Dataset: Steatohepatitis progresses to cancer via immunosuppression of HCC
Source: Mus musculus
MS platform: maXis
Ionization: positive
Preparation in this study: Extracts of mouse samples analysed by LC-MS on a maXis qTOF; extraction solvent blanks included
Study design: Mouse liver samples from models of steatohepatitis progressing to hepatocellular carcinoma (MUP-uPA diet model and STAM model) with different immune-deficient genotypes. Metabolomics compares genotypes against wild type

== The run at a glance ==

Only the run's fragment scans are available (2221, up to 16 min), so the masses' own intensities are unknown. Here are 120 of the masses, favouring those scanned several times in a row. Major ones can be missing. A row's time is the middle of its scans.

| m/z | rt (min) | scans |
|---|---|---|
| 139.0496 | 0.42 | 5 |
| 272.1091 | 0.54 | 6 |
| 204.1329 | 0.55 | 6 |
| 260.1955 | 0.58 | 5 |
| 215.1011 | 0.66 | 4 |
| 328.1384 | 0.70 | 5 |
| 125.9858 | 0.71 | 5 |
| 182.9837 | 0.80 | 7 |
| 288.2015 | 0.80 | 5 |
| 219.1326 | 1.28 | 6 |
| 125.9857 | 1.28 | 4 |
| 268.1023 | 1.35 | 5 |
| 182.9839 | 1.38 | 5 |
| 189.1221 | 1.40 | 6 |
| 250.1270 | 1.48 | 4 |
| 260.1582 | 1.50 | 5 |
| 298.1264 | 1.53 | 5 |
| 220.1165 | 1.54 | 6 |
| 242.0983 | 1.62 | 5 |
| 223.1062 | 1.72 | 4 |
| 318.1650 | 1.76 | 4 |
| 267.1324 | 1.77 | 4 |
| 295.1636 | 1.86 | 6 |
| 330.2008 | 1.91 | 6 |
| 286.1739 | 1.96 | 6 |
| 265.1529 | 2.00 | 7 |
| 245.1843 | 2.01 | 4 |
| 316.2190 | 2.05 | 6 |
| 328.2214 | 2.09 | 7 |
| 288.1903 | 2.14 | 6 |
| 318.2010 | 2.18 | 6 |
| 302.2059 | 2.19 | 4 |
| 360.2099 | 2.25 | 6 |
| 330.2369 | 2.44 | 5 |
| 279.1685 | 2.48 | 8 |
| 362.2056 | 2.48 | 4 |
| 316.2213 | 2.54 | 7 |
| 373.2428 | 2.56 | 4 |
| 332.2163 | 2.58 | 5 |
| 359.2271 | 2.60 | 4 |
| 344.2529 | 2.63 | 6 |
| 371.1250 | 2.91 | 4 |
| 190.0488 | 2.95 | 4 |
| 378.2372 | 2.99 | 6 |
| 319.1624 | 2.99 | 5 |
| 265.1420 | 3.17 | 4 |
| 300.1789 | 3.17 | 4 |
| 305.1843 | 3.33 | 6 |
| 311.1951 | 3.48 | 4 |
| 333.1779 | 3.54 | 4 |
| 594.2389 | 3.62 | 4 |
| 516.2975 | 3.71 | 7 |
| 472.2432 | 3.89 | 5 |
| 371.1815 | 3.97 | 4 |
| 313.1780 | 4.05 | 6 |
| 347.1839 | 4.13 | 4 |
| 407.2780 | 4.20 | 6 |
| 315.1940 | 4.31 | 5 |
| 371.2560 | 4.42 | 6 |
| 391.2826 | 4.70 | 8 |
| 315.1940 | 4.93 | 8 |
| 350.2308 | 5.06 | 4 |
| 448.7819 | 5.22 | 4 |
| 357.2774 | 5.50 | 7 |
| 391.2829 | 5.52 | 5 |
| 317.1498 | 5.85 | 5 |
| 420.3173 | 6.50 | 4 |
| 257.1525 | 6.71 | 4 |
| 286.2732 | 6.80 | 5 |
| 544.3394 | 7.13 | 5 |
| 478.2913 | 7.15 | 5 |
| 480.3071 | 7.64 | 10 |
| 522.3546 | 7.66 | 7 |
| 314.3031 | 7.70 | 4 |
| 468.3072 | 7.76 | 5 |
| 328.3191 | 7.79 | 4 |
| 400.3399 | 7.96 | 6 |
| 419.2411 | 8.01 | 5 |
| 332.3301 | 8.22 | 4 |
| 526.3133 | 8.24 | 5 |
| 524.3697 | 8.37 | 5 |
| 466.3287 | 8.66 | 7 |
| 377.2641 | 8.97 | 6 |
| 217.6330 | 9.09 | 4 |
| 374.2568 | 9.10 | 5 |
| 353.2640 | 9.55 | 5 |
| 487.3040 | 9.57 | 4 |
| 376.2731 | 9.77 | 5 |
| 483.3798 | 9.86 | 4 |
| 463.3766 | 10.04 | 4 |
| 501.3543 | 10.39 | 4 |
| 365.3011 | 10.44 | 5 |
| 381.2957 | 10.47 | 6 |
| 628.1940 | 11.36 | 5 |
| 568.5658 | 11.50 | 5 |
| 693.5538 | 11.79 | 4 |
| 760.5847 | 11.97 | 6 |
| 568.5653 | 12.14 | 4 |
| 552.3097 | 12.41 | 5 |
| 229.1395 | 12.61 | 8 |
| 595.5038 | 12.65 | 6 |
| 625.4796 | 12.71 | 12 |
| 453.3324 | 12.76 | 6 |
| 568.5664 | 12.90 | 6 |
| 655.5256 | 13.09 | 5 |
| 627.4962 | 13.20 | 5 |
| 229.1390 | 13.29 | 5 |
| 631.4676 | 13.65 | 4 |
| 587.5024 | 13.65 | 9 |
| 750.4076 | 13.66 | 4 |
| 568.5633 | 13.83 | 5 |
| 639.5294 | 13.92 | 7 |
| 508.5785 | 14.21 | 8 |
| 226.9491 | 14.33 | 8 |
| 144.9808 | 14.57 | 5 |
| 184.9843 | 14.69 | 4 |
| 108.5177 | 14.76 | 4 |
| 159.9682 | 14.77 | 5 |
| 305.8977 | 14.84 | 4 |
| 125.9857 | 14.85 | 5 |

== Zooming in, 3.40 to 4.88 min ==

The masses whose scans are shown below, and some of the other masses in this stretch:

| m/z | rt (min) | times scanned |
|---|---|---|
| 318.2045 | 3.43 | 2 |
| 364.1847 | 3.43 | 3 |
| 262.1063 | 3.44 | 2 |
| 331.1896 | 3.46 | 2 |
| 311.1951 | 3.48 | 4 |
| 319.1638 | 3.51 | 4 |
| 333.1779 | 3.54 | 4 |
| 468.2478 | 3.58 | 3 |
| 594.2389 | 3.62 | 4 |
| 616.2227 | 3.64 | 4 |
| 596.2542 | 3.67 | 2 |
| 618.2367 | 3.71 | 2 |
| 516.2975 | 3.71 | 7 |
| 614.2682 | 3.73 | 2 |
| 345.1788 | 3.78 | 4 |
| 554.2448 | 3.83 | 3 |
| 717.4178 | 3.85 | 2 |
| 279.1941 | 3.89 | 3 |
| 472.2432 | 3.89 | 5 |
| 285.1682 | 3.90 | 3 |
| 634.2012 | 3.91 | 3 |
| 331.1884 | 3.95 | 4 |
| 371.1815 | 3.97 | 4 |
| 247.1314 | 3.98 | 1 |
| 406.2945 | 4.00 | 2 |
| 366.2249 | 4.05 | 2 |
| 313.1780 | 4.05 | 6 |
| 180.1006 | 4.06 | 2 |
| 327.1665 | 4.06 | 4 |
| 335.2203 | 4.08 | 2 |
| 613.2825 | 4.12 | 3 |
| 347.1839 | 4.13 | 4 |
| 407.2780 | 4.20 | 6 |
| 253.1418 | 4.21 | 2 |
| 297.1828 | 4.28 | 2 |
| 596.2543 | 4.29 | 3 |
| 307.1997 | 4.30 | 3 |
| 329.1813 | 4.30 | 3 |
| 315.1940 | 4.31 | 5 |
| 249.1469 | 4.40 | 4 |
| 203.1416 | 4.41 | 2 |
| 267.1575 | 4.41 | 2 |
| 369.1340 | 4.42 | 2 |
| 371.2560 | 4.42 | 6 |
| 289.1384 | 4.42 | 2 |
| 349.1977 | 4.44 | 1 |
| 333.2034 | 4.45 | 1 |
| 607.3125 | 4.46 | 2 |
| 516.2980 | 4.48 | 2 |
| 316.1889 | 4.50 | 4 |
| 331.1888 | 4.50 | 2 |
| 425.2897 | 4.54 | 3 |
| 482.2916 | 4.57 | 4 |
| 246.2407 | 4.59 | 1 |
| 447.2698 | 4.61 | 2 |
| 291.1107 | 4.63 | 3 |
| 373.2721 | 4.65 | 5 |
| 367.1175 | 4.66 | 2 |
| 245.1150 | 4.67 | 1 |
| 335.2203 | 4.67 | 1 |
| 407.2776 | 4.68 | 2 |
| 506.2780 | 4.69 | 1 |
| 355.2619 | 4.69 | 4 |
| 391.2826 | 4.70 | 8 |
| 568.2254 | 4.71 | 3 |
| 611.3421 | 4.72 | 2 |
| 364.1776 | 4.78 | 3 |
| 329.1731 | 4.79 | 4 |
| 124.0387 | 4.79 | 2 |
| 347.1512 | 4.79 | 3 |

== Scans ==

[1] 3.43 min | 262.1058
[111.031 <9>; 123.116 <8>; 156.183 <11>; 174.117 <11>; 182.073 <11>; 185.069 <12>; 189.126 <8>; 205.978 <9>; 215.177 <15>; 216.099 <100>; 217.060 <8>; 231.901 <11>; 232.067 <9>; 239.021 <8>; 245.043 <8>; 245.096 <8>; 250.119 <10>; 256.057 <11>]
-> Best ion formula, uncertain: C14H16NO4+. A better scan would help confirm this.

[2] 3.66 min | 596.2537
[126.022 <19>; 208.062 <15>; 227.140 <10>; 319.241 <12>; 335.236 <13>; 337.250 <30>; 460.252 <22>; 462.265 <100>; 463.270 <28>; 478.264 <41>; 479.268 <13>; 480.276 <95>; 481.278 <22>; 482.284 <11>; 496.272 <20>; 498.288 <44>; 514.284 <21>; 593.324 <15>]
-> [M+H]+ of C26H45NO10S2; a weak lead is 3-Sulfocholyltaurine, CC(CCC(=O)NCCS(=O)(=O)O)C1CCC2C3C(O)CC4CC(OS(=O)(=O)O)CCC4(C)C3CC(O)C12C or something close to it. Class: Steroids and steroid derivatives.
Peaks:
- 514.284: C26H44NO7S+ (loss of H2O3S)
- 498.288: C26H44NO6S+ (loss of H2O4S)
- 337.250: C24H33O+
- 335.236: C24H31O+
- 319.241: C24H31+
- 227.140: C16H19O+
- 126.022: C2H8NO3S+
Structure candidates for C26H45NO10S2 [M+H]+, most likely first:
- 3-Sulfocholyltaurine, CC(CCC(=O)NCCS(=O)(=O)O)C1CCC2C3C(O)CC4CC(OS(=O)(=O)O)CCC4(C)C3CC(O)C12C: 32%
- CC(CCC(=O)NCCS(=O)(=O)O)C1CCC2C3C(OS(=O)(=O)O)CC4CC(O)CCC4(C)C3CC(O)C12C: 7%
- CC(CCC(=O)NCCS(=O)(=O)O)C1CCC2C3C(OS(=O)(=O)O)C(O)C4CC(O)CCC4(C)C3CCC12C: 3%
- other: 58%

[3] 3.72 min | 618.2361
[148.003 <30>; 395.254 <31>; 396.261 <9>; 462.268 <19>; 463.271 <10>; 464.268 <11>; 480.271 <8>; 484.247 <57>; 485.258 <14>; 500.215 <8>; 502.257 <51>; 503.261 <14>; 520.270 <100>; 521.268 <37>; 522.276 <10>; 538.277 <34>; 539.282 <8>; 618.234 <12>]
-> Elutes with scan 2, and together they fit one molecule, C26H45NO10S2, as [M+H]+ there and [M+Na]+ here. That would make the ion C26H45NNaO10S2+.
Peaks:
- 618.234: C26H45NNaO10S2+ precursor
- 538.277: C26H45NNaO7S+ (loss of SO3)
- 521.268: C26H42NaO9+ (loss of H3NOS2)
- 520.270: C26H43NNaO6S+ (loss of H2O4S)
Structure candidates for C26H45NO10S2 [M+Na]+, most likely first:
- 3-Sulfocholyltaurine, CC(CCC(=O)NCCS(=O)(=O)O)C1CCC2C3C(O)CC4CC(OS(=O)(=O)O)CCC4(C)C3CC(O)C12C: 20%
- other: 80%

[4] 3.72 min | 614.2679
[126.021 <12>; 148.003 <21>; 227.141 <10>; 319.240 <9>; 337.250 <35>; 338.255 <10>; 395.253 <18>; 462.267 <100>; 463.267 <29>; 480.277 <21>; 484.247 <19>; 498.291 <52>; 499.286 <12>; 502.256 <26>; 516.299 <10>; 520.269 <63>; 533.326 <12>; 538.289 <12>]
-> Ranked ion formulas (unconfirmed): C35H40N3O5S+ 0.11. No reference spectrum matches.

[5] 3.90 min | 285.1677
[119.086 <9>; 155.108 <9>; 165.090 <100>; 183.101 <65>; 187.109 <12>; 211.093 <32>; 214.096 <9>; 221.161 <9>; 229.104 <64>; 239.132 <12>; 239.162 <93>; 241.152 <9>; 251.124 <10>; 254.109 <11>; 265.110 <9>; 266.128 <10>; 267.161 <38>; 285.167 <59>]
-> Best ion formula, uncertain: C15H25O5+. A better scan would help confirm this.
Peaks:
- 285.167: C15H25O5+ precursor
- 267.161: C15H23O4+ (loss of H2O)
- 239.162: C14H23O3+ (loss of CH2O2)
- 183.101: C10H15O3+
- 165.090: C10H13O2+
- 155.108: C9H15O2+
- 119.086: C9H11+

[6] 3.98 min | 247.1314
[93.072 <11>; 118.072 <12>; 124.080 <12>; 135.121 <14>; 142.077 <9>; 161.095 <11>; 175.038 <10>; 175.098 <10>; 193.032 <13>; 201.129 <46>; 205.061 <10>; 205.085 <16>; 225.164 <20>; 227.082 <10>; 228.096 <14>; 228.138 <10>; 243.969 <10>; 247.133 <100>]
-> Best ion formula, uncertain: C15H19O3+. Possibly formed in the source.

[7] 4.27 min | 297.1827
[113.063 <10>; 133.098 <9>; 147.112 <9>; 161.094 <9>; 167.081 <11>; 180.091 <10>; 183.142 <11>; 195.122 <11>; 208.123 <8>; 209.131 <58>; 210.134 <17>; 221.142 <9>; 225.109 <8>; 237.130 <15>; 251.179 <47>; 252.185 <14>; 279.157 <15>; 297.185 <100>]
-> Best ion formula, uncertain: C20H25O2+. A better scan would help confirm this.

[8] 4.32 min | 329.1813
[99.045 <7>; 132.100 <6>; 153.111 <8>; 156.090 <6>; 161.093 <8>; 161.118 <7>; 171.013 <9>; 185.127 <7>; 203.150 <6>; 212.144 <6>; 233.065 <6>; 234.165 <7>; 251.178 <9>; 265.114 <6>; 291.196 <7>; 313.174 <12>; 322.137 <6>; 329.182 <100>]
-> Best ion formula, uncertain: C17H26N2NaO3+. Another ion of the same compound would help confirm this.

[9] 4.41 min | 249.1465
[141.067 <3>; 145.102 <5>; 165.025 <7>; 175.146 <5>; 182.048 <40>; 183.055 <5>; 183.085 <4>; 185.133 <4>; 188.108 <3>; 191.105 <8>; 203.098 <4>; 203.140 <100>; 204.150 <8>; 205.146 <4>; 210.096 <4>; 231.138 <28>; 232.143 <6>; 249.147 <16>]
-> Ion formula C15H21O3+; adduct and structure open. A better scan would help confirm this.

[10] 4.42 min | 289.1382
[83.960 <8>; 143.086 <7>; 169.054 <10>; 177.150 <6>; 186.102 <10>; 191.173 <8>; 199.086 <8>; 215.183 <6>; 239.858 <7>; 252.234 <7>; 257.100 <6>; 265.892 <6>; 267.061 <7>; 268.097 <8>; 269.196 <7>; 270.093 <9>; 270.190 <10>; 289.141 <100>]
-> Ion formula C15H22NaO4+; adduct and structure open. Another ion of the same compound would help confirm this.

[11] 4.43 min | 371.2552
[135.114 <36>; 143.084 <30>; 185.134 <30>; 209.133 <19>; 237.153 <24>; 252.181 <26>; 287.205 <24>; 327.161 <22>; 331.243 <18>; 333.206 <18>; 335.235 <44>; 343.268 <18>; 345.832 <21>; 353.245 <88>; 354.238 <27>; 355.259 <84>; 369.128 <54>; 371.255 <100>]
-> Ion formula C24H35O3+; adduct and structure open. A better scan would help confirm this. Some main peaks are unassigned, so the spectrum may be mixed.

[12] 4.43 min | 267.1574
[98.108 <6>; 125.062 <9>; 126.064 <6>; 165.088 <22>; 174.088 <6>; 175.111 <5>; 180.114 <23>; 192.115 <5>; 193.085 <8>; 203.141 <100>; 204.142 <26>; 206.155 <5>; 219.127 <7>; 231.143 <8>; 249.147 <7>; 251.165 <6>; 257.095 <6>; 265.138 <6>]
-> Likely formula C15H22O4 ([M+H]+, ion C15H23O4+).
Peaks:
- 249.147: C15H21O3+ (loss of H2O)
- 203.141: C14H19O+ (loss of CH2O2 + H2O)
- 193.085: C11H13O3+ (loss of C4H10O)
- 175.111: C12H15O+ (loss of C3H8O3)

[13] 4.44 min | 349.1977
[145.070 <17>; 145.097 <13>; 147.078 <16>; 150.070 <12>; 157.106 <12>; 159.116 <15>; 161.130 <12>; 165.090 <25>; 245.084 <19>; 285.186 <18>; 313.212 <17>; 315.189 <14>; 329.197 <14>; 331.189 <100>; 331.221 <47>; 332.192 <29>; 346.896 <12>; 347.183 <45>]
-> Best ion formula, uncertain: C20H29O5+. A better scan would help confirm this.

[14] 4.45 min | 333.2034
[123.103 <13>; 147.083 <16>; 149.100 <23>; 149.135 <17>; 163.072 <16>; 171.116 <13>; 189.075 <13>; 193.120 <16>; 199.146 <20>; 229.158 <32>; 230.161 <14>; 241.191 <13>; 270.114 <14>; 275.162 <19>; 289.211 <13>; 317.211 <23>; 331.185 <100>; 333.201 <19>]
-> Best ion formula, uncertain: C20H29O4+. A better scan would help confirm this. Some main peaks are unassigned, so the spectrum may be mixed.

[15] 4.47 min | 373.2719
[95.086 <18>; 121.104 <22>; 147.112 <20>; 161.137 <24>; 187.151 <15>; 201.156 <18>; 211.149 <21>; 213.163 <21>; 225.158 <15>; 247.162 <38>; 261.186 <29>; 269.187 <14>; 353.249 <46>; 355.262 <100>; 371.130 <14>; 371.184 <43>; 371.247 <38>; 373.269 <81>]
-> Best ion formula, uncertain: C24H37O3+.

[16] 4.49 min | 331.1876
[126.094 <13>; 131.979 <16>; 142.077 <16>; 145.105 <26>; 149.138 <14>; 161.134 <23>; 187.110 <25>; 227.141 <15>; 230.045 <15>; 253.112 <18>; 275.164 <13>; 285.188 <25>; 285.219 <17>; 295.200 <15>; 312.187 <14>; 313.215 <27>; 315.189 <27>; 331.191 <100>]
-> Ion formula C20H27O4+; adduct and structure open. A better scan would help confirm this. Some main peaks are unassigned, so the spectrum may be mixed.

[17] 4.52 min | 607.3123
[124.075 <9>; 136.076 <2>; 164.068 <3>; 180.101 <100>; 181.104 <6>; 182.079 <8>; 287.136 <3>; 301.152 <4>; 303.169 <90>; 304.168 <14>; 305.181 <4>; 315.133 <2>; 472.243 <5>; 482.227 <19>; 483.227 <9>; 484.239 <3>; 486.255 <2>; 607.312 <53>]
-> Likely formula C33H42N4O7 ([M+H]+, ion C33H43N4O7+). Class: Tetrapyrroles and derivatives.
Peaks:
- 607.312: C33H43N4O7+ precursor
- 180.101: C10H14NO2+
- 124.075: C7H10NO+

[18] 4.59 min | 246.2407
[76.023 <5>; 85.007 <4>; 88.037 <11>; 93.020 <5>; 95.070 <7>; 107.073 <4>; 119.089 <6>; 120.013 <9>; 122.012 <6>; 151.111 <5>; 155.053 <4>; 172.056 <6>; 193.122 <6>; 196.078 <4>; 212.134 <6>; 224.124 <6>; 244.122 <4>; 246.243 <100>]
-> Best ion formula, uncertain: C14H32NO2+. A better scan would help confirm this.

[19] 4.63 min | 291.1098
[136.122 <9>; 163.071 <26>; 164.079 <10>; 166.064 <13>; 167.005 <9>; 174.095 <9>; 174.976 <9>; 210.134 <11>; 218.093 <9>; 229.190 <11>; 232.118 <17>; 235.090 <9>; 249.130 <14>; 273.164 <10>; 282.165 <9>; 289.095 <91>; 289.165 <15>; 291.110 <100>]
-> Best ion formula, uncertain: C18H15N2O2+. A better scan would help confirm this.

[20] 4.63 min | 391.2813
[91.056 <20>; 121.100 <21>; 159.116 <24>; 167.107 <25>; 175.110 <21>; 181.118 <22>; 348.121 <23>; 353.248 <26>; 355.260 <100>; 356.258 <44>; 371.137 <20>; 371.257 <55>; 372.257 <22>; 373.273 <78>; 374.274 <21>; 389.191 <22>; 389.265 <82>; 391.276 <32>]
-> Ion formula C24H39O4+; adduct and structure open. A better scan would help confirm this.

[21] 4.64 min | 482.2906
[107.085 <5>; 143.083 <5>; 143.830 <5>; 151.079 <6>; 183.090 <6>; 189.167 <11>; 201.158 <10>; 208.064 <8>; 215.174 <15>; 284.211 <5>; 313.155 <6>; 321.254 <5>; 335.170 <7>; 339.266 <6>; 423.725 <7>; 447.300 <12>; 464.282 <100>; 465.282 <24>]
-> Best ion formula, uncertain: C26H44NO5S+. Another ion of the same compound would help confirm this.
Peaks:
- 464.282: C26H42NO4S+ (loss of H2O)
- 339.266: C24H35O+
- 335.170: C19H27O3S+
- 208.064: C7H14NO4S+
- 189.167: C11H25S+
- 151.079: C6H15O2S+
- 107.085: C8H11+

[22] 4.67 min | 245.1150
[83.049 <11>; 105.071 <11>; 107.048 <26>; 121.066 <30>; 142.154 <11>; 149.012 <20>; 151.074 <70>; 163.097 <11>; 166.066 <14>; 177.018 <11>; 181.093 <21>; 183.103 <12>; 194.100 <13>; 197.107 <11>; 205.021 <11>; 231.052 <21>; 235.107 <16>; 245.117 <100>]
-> Best ion formula, uncertain: C15H17O3+. A better scan would help confirm this.

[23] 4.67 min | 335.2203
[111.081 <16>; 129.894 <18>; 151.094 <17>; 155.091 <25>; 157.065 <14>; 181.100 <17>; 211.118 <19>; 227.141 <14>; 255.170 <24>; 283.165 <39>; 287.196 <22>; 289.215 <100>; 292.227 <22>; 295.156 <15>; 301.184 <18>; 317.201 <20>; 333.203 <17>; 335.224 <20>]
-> Ion formula C20H31O4+; adduct and structure open. A better scan would help confirm this. Some main peaks are unassigned, so the spectrum may be mixed.

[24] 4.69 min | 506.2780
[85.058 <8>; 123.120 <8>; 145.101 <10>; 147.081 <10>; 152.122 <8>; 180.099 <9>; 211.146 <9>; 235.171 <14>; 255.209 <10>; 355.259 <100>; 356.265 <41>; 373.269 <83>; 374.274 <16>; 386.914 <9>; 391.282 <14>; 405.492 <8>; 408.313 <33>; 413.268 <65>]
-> Best ion formula, uncertain: C24H44NO8S+.

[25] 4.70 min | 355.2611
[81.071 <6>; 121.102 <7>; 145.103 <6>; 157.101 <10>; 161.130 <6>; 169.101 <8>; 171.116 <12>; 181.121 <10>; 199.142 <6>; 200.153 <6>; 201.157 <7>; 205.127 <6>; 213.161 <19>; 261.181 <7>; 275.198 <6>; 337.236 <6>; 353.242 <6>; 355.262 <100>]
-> Ion formula C24H35O2+; adduct and structure open. A better scan would help confirm this.

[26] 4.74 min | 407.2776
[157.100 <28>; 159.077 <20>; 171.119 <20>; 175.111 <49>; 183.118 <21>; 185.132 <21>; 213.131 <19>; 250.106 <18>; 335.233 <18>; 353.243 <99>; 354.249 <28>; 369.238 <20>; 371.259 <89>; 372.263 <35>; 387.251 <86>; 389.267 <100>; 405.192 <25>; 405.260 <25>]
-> Best ion formula, uncertain: C24H39O5+.

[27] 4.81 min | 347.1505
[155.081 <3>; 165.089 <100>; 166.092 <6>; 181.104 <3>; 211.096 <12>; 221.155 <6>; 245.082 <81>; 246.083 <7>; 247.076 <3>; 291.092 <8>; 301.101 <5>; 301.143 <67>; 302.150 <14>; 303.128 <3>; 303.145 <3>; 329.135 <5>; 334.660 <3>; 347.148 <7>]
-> Likely formula C16H26O6S ([M+H]+, ion C16H27O6S+).
Peaks:
- 301.143: C15H25O4S+ (loss of CH2O2)
- 291.092: C12H19O6S+ (loss of C4H8)
- 245.082: C11H17O4S+
- 211.096: C11H15O4+

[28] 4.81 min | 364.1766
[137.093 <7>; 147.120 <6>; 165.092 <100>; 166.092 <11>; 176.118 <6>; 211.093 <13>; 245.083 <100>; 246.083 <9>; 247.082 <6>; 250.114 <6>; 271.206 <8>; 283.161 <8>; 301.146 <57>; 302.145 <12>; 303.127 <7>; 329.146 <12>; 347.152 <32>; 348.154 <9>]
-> Elutes with scan 27, and the two masses fit one molecule, C16H26O6S, as [M+H]+ there and [M+NH4]+ here. The ion is then C16H30NO6S+.
Peaks:
- 347.152: C16H27O6S+ (loss of NH3)
- 303.127: C14H23O5S+ (loss of C2H7NO)
- 302.145: C14H24NO4S+ (loss of C2H6O2)
- 301.146: C15H25O4S+ (loss of CH5NO2)
- 245.083: C11H17O4S+
- 165.092: C10H13O2+
- 147.120: C8H19S+

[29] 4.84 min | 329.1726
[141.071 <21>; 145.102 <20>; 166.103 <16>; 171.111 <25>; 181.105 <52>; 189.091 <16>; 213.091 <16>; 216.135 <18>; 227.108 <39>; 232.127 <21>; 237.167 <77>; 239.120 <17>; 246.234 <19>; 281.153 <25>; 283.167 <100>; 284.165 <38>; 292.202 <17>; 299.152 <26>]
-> Best ion formula, uncertain: C20H25O4+. Some main peaks are unassigned, so the spectrum may be mixed.

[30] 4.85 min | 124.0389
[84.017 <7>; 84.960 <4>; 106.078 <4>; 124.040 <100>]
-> Best ion formula, uncertain: C6H6NO2+.

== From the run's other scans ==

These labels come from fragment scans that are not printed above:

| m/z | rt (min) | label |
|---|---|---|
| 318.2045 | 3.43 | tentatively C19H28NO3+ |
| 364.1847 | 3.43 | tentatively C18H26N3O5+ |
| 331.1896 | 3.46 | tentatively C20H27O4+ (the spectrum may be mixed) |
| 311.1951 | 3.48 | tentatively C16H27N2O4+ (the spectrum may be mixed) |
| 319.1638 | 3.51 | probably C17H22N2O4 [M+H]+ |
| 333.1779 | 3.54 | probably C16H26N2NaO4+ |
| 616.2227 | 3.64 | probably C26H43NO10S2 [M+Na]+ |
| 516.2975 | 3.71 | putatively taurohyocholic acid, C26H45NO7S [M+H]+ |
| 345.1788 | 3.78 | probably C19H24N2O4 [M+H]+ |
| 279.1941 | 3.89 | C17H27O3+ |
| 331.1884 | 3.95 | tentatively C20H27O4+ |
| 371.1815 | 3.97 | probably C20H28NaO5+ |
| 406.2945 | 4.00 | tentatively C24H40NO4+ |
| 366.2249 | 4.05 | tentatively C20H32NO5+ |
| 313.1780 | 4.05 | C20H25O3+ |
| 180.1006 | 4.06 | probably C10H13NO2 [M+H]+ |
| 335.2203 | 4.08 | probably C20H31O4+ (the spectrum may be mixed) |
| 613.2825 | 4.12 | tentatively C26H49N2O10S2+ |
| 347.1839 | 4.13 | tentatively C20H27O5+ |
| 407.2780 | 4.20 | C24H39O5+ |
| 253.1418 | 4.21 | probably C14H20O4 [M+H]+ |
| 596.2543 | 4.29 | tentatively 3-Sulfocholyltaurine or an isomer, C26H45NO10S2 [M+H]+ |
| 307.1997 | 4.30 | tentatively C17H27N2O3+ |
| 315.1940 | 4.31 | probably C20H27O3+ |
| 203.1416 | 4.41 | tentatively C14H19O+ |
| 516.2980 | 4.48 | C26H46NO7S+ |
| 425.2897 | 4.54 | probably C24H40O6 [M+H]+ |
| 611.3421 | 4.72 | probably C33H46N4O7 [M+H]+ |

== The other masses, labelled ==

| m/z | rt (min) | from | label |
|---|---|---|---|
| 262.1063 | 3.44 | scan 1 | tentatively C14H16NO4+ |
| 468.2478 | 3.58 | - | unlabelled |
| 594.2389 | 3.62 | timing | probably [M+H]+ of the molecule that gives 616.2227 (C26H43NO10S2) |
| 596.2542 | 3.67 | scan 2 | tentatively 3-Sulfocholyltaurine or an isomer, C26H45NO10S2 [M+H]+ |
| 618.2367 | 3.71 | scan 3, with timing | probably [M+Na]+ of the molecule that gives 596.2542 (tentatively 3-Sulfocholyltaurine or an isomer) |
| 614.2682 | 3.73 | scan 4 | unlabelled |
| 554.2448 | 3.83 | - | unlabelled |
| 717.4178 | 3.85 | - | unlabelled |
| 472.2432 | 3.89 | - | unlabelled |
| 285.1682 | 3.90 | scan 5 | tentatively C15H25O5+ |
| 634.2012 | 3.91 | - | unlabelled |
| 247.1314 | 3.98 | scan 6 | tentatively C15H19O3+ |
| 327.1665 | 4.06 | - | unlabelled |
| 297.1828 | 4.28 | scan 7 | tentatively C20H25O2+ |
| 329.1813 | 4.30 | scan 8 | tentatively C17H26N2NaO3+ |
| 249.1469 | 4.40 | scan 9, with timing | probably [M+H-H2O]+ of the molecule that gives 267.1575 (C15H22O4) |
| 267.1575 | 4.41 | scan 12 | probably C15H22O4 [M+H]+ |
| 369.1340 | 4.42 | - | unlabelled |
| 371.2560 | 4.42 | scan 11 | probably C24H35O3+ (the spectrum may be mixed) |
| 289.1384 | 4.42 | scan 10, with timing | probably [M+Na]+ of the molecule that gives 267.1575 (C15H22O4) |
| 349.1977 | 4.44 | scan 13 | tentatively C20H29O5+ |
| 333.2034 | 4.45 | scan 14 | tentatively C20H29O4+ (the spectrum may be mixed) |
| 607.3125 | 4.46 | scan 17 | probably C33H42N4O7 [M+H]+ |
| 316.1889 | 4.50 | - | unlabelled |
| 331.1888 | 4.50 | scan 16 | probably C20H27O4+ (the spectrum may be mixed) |
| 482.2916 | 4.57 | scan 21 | tentatively C26H44NO5S+ |
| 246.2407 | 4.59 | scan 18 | tentatively C14H32NO2+ |
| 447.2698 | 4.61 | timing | probably [M+Na]+ of the molecule that gives 425.2897 (C24H40O6) |
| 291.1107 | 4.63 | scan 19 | tentatively C18H15N2O2+ |
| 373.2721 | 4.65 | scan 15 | tentatively C24H37O3+ |
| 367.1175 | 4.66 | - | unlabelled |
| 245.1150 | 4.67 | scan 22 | tentatively C15H17O3+ |
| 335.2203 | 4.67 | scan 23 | probably C20H31O4+ (the spectrum may be mixed) |
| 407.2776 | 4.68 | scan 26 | tentatively C24H39O5+ |
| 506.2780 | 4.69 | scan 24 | tentatively C24H44NO8S+ |
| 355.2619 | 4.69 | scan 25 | probably C24H35O2+ |
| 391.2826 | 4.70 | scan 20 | probably C24H39O4+ |
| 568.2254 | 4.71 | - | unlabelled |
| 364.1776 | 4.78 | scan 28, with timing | probably [M+NH4]+ of the molecule that gives 347.1512 (C16H26O6S) |
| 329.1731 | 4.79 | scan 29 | tentatively C20H25O4+ (the spectrum may be mixed) |
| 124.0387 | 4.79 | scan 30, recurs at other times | tentatively C6H6NO2+ (perhaps background, or a peak's tail) |
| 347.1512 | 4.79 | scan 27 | probably C16H26O6S [M+H]+ |

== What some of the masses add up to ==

- At 3.64 min, 2 masses probably come from one molecule, C26H43NO10S2: 616.2227 [M+Na]+ and 594.2389 [M+H]+.
- At 3.67 min, 2 masses probably come from one molecule, tentatively 3-Sulfocholyltaurine or an isomer (C26H45NO10S2): 596.2542 [M+H]+ and 618.2367 [M+Na]+.
- At 4.41 min, 3 masses probably come from one molecule, C15H22O4: 267.1575 [M+H]+, 289.1384 [M+Na]+ and 249.1469 [M+H-H2O]+.
- At 4.54 min, 2 masses probably come from one molecule, C24H40O6: 425.2897 [M+H]+ and 447.2698 [M+Na]+.
- At 4.79 min, 2 masses probably come from one molecule, C16H26O6S: 347.1512 [M+H]+ and 364.1776 [M+NH4]+.